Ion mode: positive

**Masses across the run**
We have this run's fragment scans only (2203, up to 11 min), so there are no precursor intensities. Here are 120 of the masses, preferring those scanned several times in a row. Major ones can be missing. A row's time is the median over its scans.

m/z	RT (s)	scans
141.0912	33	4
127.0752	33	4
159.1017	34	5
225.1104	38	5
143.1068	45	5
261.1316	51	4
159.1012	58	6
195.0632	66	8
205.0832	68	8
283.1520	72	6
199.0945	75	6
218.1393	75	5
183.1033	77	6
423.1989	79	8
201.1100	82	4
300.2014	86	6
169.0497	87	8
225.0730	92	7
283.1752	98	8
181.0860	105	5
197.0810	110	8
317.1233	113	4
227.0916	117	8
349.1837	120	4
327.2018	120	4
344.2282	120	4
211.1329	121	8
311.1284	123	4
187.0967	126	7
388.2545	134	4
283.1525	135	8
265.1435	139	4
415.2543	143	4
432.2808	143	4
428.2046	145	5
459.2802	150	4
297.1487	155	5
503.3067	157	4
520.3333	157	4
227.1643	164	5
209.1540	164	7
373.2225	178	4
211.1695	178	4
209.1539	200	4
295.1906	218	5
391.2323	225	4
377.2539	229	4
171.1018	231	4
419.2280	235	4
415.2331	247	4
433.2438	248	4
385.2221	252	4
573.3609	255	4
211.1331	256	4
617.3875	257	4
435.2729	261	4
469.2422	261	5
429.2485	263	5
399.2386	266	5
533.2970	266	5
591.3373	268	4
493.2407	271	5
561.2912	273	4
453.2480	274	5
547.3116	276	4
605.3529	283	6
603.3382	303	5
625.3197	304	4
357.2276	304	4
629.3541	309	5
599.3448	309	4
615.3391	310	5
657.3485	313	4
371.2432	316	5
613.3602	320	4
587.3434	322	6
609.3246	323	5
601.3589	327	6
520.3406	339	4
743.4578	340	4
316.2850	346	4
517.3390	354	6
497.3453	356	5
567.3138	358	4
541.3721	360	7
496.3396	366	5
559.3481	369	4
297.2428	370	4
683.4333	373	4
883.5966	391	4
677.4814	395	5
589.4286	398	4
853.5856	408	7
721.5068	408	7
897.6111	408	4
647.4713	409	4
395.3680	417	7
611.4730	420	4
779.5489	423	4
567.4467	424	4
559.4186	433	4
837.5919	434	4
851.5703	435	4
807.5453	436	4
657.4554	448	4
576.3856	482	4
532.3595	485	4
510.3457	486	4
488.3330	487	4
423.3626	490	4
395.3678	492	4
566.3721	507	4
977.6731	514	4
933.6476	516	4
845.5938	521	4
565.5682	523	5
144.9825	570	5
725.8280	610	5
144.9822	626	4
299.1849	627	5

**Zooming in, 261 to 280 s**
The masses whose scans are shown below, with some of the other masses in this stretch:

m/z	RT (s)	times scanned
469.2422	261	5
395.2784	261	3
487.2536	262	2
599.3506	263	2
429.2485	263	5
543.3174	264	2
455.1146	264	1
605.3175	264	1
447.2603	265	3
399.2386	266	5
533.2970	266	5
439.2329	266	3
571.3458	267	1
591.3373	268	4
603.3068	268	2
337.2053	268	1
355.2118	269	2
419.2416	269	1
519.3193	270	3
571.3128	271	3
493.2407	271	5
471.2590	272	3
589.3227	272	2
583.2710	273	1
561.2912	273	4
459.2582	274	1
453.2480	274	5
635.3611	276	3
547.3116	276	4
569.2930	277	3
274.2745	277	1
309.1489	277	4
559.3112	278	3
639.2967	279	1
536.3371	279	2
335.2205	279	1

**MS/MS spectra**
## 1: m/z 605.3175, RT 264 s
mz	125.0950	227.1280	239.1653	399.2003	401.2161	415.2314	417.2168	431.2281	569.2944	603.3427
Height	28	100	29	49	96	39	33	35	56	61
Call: Precursor loses 2 H2O to 569.2944.

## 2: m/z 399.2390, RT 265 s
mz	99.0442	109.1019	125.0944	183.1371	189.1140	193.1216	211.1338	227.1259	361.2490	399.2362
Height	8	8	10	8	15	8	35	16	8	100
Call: Tentative composition C21H35O7+. A better scan would help confirm this.

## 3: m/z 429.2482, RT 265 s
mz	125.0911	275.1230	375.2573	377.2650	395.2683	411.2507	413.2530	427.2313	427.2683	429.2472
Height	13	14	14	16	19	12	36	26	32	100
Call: Tentative composition C22H37O8+.

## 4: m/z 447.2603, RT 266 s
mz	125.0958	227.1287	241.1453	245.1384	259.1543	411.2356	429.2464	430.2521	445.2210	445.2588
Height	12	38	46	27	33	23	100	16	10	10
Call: Tentative composition C23H35N4O5+. A better scan would help confirm this.
Peak assignments: 125.0958 C8H13O+; 227.1287 C13H15N4+; 241.1453 C14H17N4+
Possible structures for C23H34N4O5 [M+H]+ (probability): CC(C)(C)c1ccnc(NC2COC3C(NC(=O)CC4(CC(=O)O)CCCC4)COC23)n1, p=0.24; other, p=0.76

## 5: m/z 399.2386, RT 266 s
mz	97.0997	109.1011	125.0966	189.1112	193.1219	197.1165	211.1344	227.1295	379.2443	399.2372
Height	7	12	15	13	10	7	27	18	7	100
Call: Tentative composition C21H35O7+. A better scan would help confirm this.

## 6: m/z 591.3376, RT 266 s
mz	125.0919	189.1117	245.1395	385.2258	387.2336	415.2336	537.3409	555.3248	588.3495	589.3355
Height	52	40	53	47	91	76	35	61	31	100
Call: No confident match or formula.

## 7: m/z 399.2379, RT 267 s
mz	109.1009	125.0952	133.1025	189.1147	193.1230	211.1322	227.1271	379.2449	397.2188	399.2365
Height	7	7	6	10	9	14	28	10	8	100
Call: Tentative composition C21H35O7+.

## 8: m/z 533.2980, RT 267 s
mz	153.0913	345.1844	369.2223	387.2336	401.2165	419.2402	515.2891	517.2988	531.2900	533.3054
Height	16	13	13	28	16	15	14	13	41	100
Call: Low-mass fragments fit 153.0913 C9H13O2+.

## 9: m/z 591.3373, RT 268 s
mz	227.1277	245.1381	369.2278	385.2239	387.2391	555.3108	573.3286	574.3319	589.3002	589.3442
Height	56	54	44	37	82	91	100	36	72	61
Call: No annotation.

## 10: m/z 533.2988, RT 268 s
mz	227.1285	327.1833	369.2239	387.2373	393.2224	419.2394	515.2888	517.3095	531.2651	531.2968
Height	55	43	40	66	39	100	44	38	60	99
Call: Precursor loses H2O to 515.2888.

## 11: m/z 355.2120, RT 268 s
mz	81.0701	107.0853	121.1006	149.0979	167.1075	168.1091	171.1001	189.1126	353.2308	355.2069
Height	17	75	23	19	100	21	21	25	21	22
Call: Tentative composition C19H31O6+. A better scan would help confirm this.

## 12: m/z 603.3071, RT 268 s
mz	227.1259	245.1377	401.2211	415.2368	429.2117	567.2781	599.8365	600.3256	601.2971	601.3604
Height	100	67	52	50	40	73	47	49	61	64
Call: Unassigned.

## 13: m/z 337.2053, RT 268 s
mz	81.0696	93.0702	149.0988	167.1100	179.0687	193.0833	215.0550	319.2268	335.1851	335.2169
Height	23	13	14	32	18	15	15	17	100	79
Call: Low-mass fragments fit 93.0702 C7H9+, 81.0696 C6H9+.

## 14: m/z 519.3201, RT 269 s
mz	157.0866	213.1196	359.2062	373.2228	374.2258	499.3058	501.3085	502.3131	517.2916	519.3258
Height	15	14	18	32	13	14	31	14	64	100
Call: Precursor loses H2O to 501.3085.

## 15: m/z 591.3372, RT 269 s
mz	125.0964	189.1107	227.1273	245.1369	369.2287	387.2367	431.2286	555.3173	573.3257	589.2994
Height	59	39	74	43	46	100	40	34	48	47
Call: Precursor loses H2O to 573.3257. Low-mass fragments fit 125.0964 C8H13O+.

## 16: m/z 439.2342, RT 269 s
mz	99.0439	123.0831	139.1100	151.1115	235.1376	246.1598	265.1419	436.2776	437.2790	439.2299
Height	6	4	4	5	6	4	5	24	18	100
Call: Low-mass fragments fit 151.1115 C10H15O+, 99.0439 C5H7O2+.

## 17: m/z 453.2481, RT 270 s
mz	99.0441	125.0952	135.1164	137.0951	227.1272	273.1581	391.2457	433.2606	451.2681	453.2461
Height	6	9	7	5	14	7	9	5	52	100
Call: Tentative composition C24H37O8+. This ion alone may not settle the call.

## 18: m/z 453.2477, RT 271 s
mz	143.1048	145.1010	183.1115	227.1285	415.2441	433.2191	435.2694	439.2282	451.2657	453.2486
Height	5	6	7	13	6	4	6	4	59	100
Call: Low-mass fragments fit 145.1010 C11H13+.

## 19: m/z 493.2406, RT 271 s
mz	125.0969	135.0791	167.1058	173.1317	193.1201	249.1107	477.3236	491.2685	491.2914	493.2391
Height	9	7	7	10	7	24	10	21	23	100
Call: Tentative composition C24H38NaO9+. This ion alone may not settle the call.

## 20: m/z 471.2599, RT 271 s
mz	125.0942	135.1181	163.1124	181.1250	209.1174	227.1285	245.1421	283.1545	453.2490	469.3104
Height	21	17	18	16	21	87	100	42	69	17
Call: Tentative composition C24H39O9+. A better scan would help confirm this.

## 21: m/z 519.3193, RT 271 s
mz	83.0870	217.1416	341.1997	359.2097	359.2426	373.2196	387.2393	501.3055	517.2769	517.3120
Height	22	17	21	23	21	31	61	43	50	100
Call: Unknown.

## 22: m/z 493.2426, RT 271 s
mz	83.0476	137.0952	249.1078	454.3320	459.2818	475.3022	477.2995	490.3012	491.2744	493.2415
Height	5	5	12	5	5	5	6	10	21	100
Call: No annotation.

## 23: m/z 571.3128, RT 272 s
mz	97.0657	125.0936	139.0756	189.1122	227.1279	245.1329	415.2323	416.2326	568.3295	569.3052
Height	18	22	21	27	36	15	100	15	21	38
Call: Low-mass fragments fit 139.0756 C8H11O2+.

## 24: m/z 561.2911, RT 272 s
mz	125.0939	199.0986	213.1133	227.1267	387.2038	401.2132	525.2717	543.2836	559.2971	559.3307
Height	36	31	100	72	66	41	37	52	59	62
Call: Candidate ion formulas, none certain: C28H41N4O8+ 0.13.

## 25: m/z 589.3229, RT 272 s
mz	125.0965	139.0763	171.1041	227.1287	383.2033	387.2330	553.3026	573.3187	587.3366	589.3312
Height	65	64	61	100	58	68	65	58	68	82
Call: Precursor loses 2 H2O to 553.3026. Low-mass fragments fit 125.0965 C8H13O+.

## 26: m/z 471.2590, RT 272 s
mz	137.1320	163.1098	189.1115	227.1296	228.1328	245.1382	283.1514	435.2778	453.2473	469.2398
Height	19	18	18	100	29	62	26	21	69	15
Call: Tentative composition C24H39O9+. A better scan would help confirm this.

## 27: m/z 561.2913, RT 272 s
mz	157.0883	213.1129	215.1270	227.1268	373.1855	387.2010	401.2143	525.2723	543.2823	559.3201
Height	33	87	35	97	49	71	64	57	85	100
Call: Unassigned.

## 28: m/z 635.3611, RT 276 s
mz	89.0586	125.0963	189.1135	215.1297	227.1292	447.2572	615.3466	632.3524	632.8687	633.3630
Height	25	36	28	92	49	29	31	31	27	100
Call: Low-mass fragments fit 125.0963 C8H13O+.

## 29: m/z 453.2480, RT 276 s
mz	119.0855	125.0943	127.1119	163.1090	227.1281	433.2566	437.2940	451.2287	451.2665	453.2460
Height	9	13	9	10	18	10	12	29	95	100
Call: Tentative composition C24H37O8+. This ion alone may not settle the call.

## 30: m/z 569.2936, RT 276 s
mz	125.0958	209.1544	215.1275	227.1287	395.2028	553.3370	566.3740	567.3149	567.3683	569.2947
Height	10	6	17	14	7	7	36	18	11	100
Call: Low-mass fragments fit 125.0958 C8H13O+.

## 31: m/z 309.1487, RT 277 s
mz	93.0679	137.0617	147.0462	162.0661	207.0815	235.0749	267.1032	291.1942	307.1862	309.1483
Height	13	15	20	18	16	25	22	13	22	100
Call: Tentative composition C20H21O3+. A better scan would help confirm this.

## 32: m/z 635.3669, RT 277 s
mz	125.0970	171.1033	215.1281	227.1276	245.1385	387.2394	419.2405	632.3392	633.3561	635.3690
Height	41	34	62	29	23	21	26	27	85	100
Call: Not annotated.

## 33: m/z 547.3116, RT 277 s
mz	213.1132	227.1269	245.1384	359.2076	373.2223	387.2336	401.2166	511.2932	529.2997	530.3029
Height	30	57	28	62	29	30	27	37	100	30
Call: Tentative composition C27H47O11+.
Peak assignments: 227.1269 C12H19O4+; 245.1384 C12H21O5+; 373.2223 C19H33O7+ (loss of C8H14O4); 401.2166 C20H33O8+ (loss of C7H14O3); 529.2997 C27H45O10+ (loss of H2O)

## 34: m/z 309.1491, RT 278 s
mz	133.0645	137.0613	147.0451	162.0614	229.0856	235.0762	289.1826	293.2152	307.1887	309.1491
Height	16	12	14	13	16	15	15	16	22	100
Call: The ion is C20H21O3+. A better scan would help confirm this.

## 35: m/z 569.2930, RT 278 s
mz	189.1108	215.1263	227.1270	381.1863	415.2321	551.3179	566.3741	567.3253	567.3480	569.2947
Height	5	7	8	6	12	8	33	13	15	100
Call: Unassigned.

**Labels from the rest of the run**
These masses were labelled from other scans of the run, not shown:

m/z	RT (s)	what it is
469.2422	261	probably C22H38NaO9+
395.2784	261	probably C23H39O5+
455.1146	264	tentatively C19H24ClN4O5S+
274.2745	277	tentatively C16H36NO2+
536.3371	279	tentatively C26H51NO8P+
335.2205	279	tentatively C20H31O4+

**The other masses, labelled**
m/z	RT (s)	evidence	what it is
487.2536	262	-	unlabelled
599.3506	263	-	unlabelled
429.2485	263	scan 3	tentatively C22H37O8+
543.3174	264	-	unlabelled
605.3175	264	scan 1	unlabelled
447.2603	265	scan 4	tentatively C23H35N4O5+
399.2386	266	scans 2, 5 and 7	tentatively C21H35O7+
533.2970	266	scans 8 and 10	unlabelled
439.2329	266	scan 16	unlabelled
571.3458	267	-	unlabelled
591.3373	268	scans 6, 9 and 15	unlabelled
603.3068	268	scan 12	unlabelled
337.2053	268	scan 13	unlabelled
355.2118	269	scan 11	tentatively C19H31O6+
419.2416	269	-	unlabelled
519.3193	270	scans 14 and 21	unlabelled
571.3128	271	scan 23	unlabelled
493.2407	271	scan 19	tentatively C24H38NaO9+
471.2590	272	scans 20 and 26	tentatively C24H39O9+
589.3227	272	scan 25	unlabelled
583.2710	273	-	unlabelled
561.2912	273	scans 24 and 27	unlabelled
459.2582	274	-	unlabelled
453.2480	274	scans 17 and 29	tentatively C24H37O8+
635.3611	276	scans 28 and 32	unlabelled
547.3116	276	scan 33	tentatively C27H47O11+
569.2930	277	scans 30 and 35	unlabelled
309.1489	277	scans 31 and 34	tentatively C20H21O3+
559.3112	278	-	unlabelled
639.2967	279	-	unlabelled